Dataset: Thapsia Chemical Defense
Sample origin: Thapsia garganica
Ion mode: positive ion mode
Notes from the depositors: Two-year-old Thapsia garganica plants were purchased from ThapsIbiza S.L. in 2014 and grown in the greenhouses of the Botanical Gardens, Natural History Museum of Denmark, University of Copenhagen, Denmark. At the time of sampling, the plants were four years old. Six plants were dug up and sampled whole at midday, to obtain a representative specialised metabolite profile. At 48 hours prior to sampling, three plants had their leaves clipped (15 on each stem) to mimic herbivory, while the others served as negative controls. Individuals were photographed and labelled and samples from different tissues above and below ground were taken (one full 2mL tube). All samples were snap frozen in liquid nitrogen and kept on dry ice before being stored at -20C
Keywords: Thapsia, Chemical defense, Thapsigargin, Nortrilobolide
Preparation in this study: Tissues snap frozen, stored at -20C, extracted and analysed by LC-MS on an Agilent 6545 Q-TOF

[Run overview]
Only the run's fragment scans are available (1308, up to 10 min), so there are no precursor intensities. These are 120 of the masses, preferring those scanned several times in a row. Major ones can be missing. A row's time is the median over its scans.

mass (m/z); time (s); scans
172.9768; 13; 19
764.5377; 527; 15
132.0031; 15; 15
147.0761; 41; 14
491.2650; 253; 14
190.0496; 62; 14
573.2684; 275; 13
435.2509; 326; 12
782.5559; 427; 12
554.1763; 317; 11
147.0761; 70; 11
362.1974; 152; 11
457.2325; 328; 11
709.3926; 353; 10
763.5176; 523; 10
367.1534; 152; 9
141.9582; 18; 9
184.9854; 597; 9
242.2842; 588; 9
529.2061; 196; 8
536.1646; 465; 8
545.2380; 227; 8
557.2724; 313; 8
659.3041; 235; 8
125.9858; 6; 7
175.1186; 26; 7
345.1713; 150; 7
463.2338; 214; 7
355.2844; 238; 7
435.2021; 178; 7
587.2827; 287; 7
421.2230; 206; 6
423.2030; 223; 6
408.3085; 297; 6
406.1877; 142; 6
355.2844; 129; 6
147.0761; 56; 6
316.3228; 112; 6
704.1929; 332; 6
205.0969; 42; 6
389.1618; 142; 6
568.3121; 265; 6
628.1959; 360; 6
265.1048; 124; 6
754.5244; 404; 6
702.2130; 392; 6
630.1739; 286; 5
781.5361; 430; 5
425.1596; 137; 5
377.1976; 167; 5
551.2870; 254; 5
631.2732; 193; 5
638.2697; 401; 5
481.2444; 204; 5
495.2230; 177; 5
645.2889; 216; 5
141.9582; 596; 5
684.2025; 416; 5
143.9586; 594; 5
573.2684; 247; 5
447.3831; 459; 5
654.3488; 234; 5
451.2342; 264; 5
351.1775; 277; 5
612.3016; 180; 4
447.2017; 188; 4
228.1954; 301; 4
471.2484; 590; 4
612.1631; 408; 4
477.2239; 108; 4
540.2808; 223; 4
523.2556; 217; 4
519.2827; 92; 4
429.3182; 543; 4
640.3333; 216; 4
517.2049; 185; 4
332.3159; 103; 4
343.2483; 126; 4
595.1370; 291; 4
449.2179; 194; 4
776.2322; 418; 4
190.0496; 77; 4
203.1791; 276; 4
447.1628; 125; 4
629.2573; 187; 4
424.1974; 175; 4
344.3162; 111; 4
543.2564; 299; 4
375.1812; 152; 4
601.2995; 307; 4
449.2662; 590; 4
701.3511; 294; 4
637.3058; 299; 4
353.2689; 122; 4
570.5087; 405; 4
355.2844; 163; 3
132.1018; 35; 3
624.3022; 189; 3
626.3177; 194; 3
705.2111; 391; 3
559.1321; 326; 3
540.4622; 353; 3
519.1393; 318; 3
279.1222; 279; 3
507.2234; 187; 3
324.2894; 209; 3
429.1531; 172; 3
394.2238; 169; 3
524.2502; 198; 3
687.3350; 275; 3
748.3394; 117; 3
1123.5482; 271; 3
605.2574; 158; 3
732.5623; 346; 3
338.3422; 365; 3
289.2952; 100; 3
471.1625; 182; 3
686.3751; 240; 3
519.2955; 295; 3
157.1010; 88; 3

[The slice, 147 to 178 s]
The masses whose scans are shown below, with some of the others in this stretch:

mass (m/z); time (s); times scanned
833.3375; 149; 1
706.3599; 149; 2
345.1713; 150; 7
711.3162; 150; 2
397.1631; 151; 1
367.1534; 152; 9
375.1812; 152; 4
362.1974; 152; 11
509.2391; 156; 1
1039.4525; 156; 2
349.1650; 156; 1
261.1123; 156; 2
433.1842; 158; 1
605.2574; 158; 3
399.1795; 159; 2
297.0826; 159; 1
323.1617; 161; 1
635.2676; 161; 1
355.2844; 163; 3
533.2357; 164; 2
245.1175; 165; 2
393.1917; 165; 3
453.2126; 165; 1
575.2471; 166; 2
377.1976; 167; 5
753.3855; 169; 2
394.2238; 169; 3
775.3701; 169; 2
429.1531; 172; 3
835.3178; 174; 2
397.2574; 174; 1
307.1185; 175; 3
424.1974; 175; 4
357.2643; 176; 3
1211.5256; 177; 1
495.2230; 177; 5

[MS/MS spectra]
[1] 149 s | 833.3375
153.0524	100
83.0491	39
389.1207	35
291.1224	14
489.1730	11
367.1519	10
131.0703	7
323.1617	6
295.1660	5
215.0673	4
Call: By mass alone: 131.0703 C6H11O3+, 83.0491 C5H7O+. No confident formula. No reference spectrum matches.

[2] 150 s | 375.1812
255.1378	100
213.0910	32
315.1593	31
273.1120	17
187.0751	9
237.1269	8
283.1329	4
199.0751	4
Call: Likely formula C21H26O6 ([M+H]+, ion C21H27O6+). Confidence 0.97.
Annotated peaks:
  283.1329 C18H19O3+ (C3H8O3 lost)
  273.1120 C16H17O4+
  255.1378 C17H19O2+
  237.1269 C17H17O+
  213.0910 C14H13O2+
  199.0751 C13H11O2+
  187.0751 C12H11O2+

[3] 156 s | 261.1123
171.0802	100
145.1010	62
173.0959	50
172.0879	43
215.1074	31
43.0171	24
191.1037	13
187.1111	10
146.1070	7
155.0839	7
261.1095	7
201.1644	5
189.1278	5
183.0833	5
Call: Likely formula C15H16O4 ([M+H]+, ion C15H17O4+). Confidence 0.95.
Chance of each structure for C15H16O4 [M+H]+:
  CC1=CC(=O)C2=C(C)CC3OC(=O)C(C)(O)C3C=C12 (14%)
  none of these (86%)
Annotated peaks:
  261.1095 precursor
  187.1111 C13H15O+ (C2H2O3 lost)
  173.0959 C12H13O+ (C3H4O3 lost)
  172.0879 C12H12O+•
  171.0802 C12H11O+ (C3H6O3 lost)
  145.1010 C11H13+
  43.0171 C2H3O+

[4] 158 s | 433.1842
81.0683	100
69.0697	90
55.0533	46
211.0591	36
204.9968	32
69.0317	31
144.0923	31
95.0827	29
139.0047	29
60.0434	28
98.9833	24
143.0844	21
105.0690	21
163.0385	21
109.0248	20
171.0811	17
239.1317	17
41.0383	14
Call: By mass alone: 105.0690 C8H9+, 69.0697 C5H9+, 41.0383 C3H5+. No confident formula. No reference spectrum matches.

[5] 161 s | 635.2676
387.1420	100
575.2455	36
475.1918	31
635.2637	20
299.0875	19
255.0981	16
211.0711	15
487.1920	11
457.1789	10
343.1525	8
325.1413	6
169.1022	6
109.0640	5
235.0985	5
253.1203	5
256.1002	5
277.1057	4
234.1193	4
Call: Likely formula C30H44O13 ([M+Na]+, ion C30H44NaO13+). Confidence 0.71.
Annotated peaks:
  635.2637 precursor
  575.2455 C28H40NaO11+ (C2H4O2 lost)
  487.1920 C24H32NaO9+
  475.1918 C23H32NaO9+
  387.1420 C21H23O7+
  343.1525 C20H23O5+
  325.1413 C20H21O4+
  299.0875 C15H16NaO5+
  277.1057 C15H17O5+
  255.0981 C14H16NaO3+
  109.0640 C7H9O+

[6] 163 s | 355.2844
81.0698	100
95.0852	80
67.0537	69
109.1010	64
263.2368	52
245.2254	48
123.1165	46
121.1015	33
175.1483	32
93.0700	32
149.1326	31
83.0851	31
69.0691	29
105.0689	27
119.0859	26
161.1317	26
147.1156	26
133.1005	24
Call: Ion formula C21H39O4+; adduct and structure open. Confidence 1.00.
Annotated peaks:
  263.2368 C18H31O+ (C3H8O3 lost)
  245.2254 C18H29+
  175.1483 C13H19+
  161.1317 C12H17+
  149.1326 C11H17+
  147.1156 C11H15+
  133.1005 C10H13+
  123.1165 C9H15+
  121.1015 C9H13+
  119.0859 C9H11+
  109.1010 C8H13+
  105.0689 C8H9+
  95.0852 C7H11+
  93.0700 C7H9+
  83.0851 C6H11+
  81.0698 C6H9+
  69.0691 C5H9+
  67.0537 C5H7+

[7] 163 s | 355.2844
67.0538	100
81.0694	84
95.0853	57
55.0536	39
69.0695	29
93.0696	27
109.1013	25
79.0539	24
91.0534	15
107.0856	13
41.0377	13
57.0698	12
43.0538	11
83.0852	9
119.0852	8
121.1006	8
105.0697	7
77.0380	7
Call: Level 3: C21H38O4 | [M+H]+ | MG 18:2 or isomer. (monoacylglycerol).
Annotated peaks:
  121.1006 C9H13+
  119.0852 C9H11+
  109.1013 C8H13+
  107.0856 C8H11+
  105.0697 C8H9+
  95.0853 C7H11+
  93.0696 C7H9+
  91.0534 C7H7+
  83.0852 C6H11+
  81.0694 C6H9+
  79.0539 C6H7+
  69.0695 C5H9+
  67.0538 C5H7+
  57.0698 C4H9+
  55.0536 C4H7+

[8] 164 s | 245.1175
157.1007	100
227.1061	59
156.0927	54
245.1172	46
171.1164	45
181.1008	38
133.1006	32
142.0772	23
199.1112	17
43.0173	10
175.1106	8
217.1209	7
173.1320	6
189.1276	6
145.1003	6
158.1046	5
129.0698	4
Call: Ion formula C15H17O3+; adduct and structure open. Confidence 1.00.
Annotated peaks:
  245.1172 precursor
  227.1061 C15H15O2+ (H2O lost)
  217.1209 C14H17O2+ (CO lost)
  199.1112 C14H15O+ (CH2O2 lost)
  189.1276 C13H17O+ (C2O2 lost)
  181.1008 C14H13+ (CH2O2 + H2O lost)
  175.1106 C12H15O+ (C3H2O2 lost)
  173.1320 C13H17+ (C2O3 lost)
  171.1164 C13H15+ (C2H2O3 lost)
  157.1007 C12H13+ (C3H4O3 lost)
  156.0927 C12H12+•
  145.1003 C11H13+
  142.0772 C11H10+•
  133.1006 C10H13+
  129.0698 C10H9+
  43.0173 C2H3O+

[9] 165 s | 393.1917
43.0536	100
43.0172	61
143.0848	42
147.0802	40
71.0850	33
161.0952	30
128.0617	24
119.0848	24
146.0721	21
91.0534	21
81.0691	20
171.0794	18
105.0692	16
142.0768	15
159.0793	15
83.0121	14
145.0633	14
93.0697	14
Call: Likely formula C21H28O7 ([M+H]+, ion C21H29O7+). Confidence 0.94.
Annotated peaks:
  171.0794 C12H11O+
  161.0952 C11H13O+
  159.0793 C11H11O+
  147.0802 C10H11O+
  146.0721 C10H10O+•
  145.0633 C10H9O+
  143.0848 C11H11+
  142.0768 C11H10+•
  128.0617 C10H8+•
  119.0848 C9H11+
  105.0692 C8H9+
  93.0697 C7H9+
  91.0534 C7H7+
  83.0121 C4H3O2+
  81.0691 C6H9+
  71.0850 C5H11+
  43.0536 C3H7+
  43.0172 C2H3O+

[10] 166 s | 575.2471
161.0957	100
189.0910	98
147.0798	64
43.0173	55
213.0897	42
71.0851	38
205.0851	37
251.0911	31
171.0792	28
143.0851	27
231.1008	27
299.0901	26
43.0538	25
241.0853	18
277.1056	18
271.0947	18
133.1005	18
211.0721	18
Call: Likely formula C28H40O11 ([M+Na]+, ion C28H40NaO11+). Another ion of the same compound would help confirm this. Confidence 0.90.
Annotated peaks:
  299.0901 C17H15O5+
  277.1056 C15H17O5+
  271.0947 C16H15O4+
  251.0911 C13H15O5+
  241.0853 C15H13O3+
  231.1008 C14H15O3+
  213.0897 C14H13O2+
  211.0721 C12H12NaO2+
  205.0851 C12H13O3+
  189.0910 C12H13O2+
  171.0792 C12H11O+
  161.0957 C11H13O+
  147.0798 C10H11O+
  143.0851 C11H11+
  133.1005 C10H13+
  71.0851 C5H11+
  43.0538 C3H7+
  43.0173 C2H3O+

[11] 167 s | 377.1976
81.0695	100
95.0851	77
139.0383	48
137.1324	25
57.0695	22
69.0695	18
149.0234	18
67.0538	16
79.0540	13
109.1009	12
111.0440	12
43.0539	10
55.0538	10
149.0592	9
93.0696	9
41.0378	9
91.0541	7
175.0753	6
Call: Likely formula C21H28O6 ([M+H]+, ion C21H29O6+). Confidence 0.81.
Annotated peaks:
  175.0753 C11H11O2+
  149.0592 C9H9O2+
  149.0234 C8H5O3+
  139.0383 C7H7O3+
  137.1324 C10H17+
  111.0440 C6H7O2+
  109.1009 C8H13+
  95.0851 C7H11+
  93.0696 C7H9+
  91.0541 C7H7+
  81.0695 C6H9+
  79.0540 C6H7+
  69.0695 C5H9+
  67.0538 C5H7+
  57.0695 C4H9+
  55.0538 C4H7+
  43.0539 C3H7+
  41.0378 C3H5+

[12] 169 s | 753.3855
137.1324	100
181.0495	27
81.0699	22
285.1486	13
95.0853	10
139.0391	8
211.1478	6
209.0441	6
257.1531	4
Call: By mass alone: 139.0391 C7H7O3+, 137.1324 C10H17+, 95.0853 C7H11+, 81.0699 C6H9+. Candidate ion formulas, none certain: C42H57O12+, score 0.21. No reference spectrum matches.

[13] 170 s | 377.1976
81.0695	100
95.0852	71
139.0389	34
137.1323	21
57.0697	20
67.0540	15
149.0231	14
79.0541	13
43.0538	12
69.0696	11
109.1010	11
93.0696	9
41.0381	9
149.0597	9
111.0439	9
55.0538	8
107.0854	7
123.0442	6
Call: Likely formula C21H28O6 ([M+H]+, ion C21H29O6+). Confidence 0.81.
Annotated peaks:
  149.0597 C9H9O2+
  149.0231 C8H5O3+
  139.0389 C7H7O3+
  137.1323 C10H17+
  123.0442 C7H7O2+
  111.0439 C6H7O2+
  109.1010 C8H13+
  107.0854 C8H11+
  95.0852 C7H11+
  93.0696 C7H9+
  81.0695 C6H9+
  79.0541 C6H7+
  69.0696 C5H9+
  67.0540 C5H7+
  57.0697 C4H9+
  55.0538 C4H7+
  43.0538 C3H7+
  41.0381 C3H5+

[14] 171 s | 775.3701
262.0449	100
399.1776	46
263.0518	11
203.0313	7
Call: Comes out with scan 11, and together they fit one molecule, C21H28O6, as [M+H]+ there and [2M+Na]+ here. The ion is then C42H56NaO12+.
Annotated peaks:
  263.0518 C11H12NaO6+
  262.0449 C11H11NaO6+•
  203.0313 C9H8NaO4+

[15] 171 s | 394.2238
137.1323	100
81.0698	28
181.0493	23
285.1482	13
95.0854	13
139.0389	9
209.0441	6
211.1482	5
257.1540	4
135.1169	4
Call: Comes out with scan 11, and the two masses fit one molecule, C21H28O6, as [M+H]+ there and [M+NH4]+ here. So this ion is probably C21H32NO6+.
Annotated peaks:
  285.1482 C18H21O3+
  211.1482 C16H19+
  209.0441 C10H9O5+
  181.0493 C9H9O4+
  139.0389 C7H7O3+
  137.1323 C10H17+
  135.1169 C10H15+
  95.0854 C7H11+
  81.0698 C6H9+

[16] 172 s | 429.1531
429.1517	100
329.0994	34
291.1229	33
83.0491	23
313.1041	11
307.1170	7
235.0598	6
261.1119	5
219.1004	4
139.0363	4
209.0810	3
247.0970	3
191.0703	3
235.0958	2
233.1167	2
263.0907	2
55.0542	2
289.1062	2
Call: Likely formula C21H26O8 ([M+Na]+, ion C21H26NaO8+). Confidence 0.81.
Annotated peaks:
  429.1517 precursor
  329.0994 C16H18NaO6+
  313.1041 C16H18NaO5+
  307.1170 C16H19O6+
  289.1062 C16H17O5+
  263.0907 C14H15O5+
  261.1119 C15H17O4+
  235.0958 C13H15O4+
  235.0598 C12H11O5+
  233.1167 C14H17O3+
  219.1004 C13H15O3+
  209.0810 C11H13O4+
  191.0703 C11H11O3+
  139.0363 C5H8NaO3+
  83.0491 C5H7O+
  55.0542 C4H7+

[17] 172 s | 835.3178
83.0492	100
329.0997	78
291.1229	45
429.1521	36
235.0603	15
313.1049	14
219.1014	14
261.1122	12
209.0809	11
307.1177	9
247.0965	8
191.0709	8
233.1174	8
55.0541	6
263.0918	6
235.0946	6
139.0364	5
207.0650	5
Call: Comes out with scan 16, and the two masses fit one molecule, C21H26O8, as [M+Na]+ there and [2M+Na]+ here. So this ion is probably C42H52NaO16+.
Annotated peaks:
  329.0997 C18H17O6+
  313.1049 C18H17O5+
  307.1177 C16H19O6+
  261.1122 C15H17O4+
  247.0965 C14H15O4+
  233.1174 C14H17O3+
  219.1014 C13H15O3+
  209.0809 C11H13O4+
  207.0650 C11H11O4+
  139.0364 C5H8NaO3+
  83.0492 C5H7O+
  55.0541 C4H7+

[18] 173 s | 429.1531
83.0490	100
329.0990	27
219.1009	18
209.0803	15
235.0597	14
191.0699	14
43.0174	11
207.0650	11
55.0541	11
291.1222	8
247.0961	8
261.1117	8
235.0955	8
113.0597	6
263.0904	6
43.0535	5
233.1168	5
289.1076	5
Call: Likely formula C21H26O8 ([M+Na]+, ion C21H26NaO8+). Confidence 0.81.
Annotated peaks:
  329.0990 C16H18NaO6+
  291.1222 C16H19O5+
  263.0904 C14H15O5+
  261.1117 C15H17O4+
  247.0961 C14H15O4+
  235.0955 C13H15O4+
  235.0597 C12H11O5+
  233.1168 C14H17O3+
  219.1009 C13H15O3+
  209.0803 C11H13O4+
  207.0650 C11H11O4+
  191.0699 C11H11O3+
  113.0597 C6H9O2+
  83.0490 C5H7O+
  55.0541 C4H7+
  43.0535 C3H7+
  43.0174 C2H3O+

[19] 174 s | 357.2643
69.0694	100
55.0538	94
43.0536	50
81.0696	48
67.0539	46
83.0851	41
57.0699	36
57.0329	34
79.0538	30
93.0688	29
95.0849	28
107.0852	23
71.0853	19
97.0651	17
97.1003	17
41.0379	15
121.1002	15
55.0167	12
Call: Best ion formula, uncertain: C20H37O5+. Confidence 0.75.
Annotated peaks:
  121.1002 C9H13+
  107.0852 C8H11+
  97.1003 C7H13+
  97.0651 C6H9O+
  95.0849 C7H11+
  93.0688 C7H9+
  83.0851 C6H11+
  81.0696 C6H9+
  79.0538 C6H7+
  71.0853 C5H11+
  69.0694 C5H9+
  67.0539 C5H7+
  57.0699 C4H9+
  57.0329 C3H5O+
  55.0538 C4H7+
  55.0167 C3H3O+
  43.0536 C3H7+
  41.0379 C3H5+

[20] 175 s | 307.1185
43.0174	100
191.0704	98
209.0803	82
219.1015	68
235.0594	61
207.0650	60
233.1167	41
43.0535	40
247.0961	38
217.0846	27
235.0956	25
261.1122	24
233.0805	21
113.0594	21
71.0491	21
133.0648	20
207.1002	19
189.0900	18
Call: Likely formula C16H18O6 ([M+H]+, ion C16H19O6+). Confidence 0.90.
Annotated peaks:
  261.1122 C15H17O4+ (CH2O2 lost)
  247.0961 C14H15O4+ (C2H4O2 lost)
  235.0956 C13H15O4+ (C3H4O2 lost)
  235.0594 C12H11O5+ (C4H8O lost)
  233.1167 C14H17O3+ (C2H2O3 lost)
  233.0805 C13H13O4+ (C3H6O2 lost)
  219.1015 C13H15O3+ (C3H4O3 lost)
  217.0846 C13H13O3+ (C3H6O3 lost)
  209.0803 C11H13O4+ (C5H6O2 lost)
  207.1002 C12H15O3+
  207.0650 C11H11O4+
  191.0704 C11H11O3+
  189.0900 C12H13O2+
  133.0648 C9H9O+
  113.0594 C6H9O2+
  71.0491 C4H7O+
  43.0535 C3H7+
  43.0174 C2H3O+

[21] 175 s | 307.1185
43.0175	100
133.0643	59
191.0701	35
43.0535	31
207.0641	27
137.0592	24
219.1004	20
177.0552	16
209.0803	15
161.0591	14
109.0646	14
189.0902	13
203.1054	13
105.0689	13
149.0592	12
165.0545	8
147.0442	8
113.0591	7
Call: Likely formula C16H18O6 ([M+H]+, ion C16H19O6+). This scan alone may not settle the call. Confidence 0.83.
Annotated peaks:
  219.1004 C13H15O3+ (C3H4O3 lost)
  209.0803 C11H13O4+ (C5H6O2 lost)
  207.0641 C11H11O4+
  203.1054 C13H15O2+
  191.0701 C11H11O3+
  189.0902 C12H13O2+
  165.0545 C9H9O3+
  161.0591 C10H9O2+
  149.0592 C9H9O2+
  147.0442 C9H7O2+
  137.0592 C8H9O2+
  133.0643 C9H9O+
  113.0591 C6H9O2+
  109.0646 C7H9O+
  105.0689 C8H9+
  43.0535 C3H7+
  43.0175 C2H3O+

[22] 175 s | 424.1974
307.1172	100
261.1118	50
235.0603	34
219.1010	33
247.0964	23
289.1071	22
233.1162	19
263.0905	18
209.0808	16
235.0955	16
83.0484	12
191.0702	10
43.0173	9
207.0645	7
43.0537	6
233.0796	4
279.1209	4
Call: Appears at about the same time as scan 16, and the two masses fit one molecule, C21H26O8, as [M+Na]+ there and [M+NH4]+ here. The ion is then C21H30NO8+.
Annotated peaks:
  307.1172 C16H19O6+
  289.1071 C16H17O5+
  279.1209 C15H19O5+
  263.0905 C14H15O5+
  261.1118 C15H17O4+
  247.0964 C14H15O4+
  235.0955 C13H15O4+
  233.1162 C14H17O3+
  233.0796 C13H13O4+
  219.1010 C13H15O3+
  209.0808 C11H13O4+
  207.0645 C11H11O4+
  191.0702 C11H11O3+
  83.0484 C5H7O+
  43.0537 C3H7+
  43.0173 C2H3O+

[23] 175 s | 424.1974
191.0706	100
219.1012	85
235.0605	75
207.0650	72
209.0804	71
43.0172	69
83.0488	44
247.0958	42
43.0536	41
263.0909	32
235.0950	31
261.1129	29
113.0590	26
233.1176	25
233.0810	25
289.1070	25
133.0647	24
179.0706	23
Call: Comes out with scan 16, and the two masses fit one molecule, C21H26O8, as [M+Na]+ there and [M+NH4]+ here. The ion is then C21H30NO8+.
Annotated peaks:
  289.1070 C16H17O5+
  263.0909 C14H15O5+
  247.0958 C14H15O4+
  235.0950 C13H15O4+
  233.0810 C13H13O4+
  219.1012 C13H15O3+
  209.0804 C11H13O4+
  207.0650 C11H11O4+
  191.0706 C11H11O3+
  179.0706 C10H11O3+
  133.0647 C9H9O+
  113.0590 C6H9O2+
  83.0488 C5H7O+
  43.0536 C3H7+
  43.0172 C2H3O+

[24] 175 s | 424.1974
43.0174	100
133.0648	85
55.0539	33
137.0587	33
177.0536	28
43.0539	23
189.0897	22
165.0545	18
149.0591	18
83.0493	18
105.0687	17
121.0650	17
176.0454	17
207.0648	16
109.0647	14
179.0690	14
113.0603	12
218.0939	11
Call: Appears at about the same time as scan 16, and the two masses fit one molecule, C21H26O8, as [M+Na]+ there and [M+NH4]+ here. So this ion is probably C21H30NO8+.
Annotated peaks:
  218.0939 C13H14O3+•
  207.0648 C11H11O4+
  189.0897 C12H13O2+
  179.0690 C10H11O3+
  177.0536 C10H9O3+
  176.0454 C10H8O3+•
  165.0545 C9H9O3+
  149.0591 C9H9O2+
  137.0587 C8H9O2+
  133.0648 C9H9O+
  121.0650 C8H9O+
  113.0603 C6H9O2+
  109.0647 C7H9O+
  105.0687 C8H9+
  83.0493 C5H7O+
  55.0539 C4H7+
  43.0539 C3H7+
  43.0174 C2H3O+

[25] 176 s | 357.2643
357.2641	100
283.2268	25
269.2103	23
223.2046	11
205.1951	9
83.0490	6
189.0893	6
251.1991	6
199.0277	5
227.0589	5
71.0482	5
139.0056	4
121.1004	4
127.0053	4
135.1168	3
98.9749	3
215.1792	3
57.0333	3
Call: Best ion formula, uncertain: C20H37O5+. This scan alone may not settle the call. Confidence 0.80.
Annotated peaks:
  357.2641 precursor
  283.2268 C17H31O3+ (C3H6O2 lost)
  269.2103 C16H29O3+ (C4H8O2 lost)
  251.1991 C16H27O2+
  223.2046 C15H27O+
  205.1951 C15H25+
  135.1168 C10H15+
  121.1004 C9H13+
  83.0490 C5H7O+
  71.0482 C4H7O+
  57.0333 C3H5O+

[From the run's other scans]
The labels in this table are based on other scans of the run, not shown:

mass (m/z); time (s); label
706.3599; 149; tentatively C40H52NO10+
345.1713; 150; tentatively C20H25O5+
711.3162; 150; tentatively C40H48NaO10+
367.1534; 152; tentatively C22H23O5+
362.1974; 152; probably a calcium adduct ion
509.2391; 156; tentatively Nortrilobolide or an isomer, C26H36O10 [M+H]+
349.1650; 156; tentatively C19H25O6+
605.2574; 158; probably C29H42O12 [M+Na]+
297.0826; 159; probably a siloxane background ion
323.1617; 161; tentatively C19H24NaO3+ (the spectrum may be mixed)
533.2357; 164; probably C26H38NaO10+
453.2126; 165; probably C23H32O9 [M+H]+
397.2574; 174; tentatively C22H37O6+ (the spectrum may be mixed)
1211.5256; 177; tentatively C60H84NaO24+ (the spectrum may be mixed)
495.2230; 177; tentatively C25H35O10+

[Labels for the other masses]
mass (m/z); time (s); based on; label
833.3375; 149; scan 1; not assigned
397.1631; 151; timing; probably [M+Na]+ of the molecule that gives 375.1812 (C21H26O6)
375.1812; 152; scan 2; probably C21H26O6 [M+H]+
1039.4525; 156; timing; probably [2M+Na]+ of the molecule that gives 509.2391 (tentatively Nortrilobolide or an isomer)
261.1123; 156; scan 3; probably C15H16O4 [M+H]+
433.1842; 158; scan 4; not assigned
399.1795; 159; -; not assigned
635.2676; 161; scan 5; probably C30H44O13 [M+Na]+
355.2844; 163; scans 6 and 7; tentatively MG 18:2 or an isomer, C21H38O4 [M+H]+
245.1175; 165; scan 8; C15H17O3+
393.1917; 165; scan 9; probably C21H28O7 [M+H]+
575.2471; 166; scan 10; probably C28H40O11 [M+Na]+
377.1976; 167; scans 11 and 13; probably C21H28O6 [M+H]+
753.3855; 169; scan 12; not assigned
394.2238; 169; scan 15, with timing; probably [M+NH4]+ of the molecule that gives 377.1976 (C21H28O6)
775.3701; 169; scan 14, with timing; probably [2M+Na]+ of the molecule that gives 377.1976 (C21H28O6)
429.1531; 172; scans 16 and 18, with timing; probably [M+Na]+ of the molecule that gives 424.1974 (C21H26O8)
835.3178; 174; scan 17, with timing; probably [2M+Na]+ of the molecule that gives 424.1974 (C21H26O8)
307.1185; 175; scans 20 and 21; probably C16H18O6 [M+H]+
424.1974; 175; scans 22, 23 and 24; probably C21H26O8 [M+NH4]+
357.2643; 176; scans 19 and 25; tentatively C20H37O5+

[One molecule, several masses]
- At 152 s, 2 masses probably come from one molecule, C21H26O6: 375.1812 [M+H]+ and 397.1631 [M+Na]+.
- At 156 s, 2 masses probably come from one molecule, tentatively Nortrilobolide or an isomer (C26H36O10): 509.2391 [M+H]+ and 1039.4525 [2M+Na]+.
- At 167 s, 3 masses probably come from one molecule, C21H28O6: 377.1976 [M+H]+, 394.2238 [M+NH4]+ and 775.3701 [2M+Na]+.
- At 175 s, 3 masses probably come from one molecule, C21H26O8: 424.1974 [M+NH4]+, 429.1531 [M+Na]+ and 835.3178 [2M+Na]+.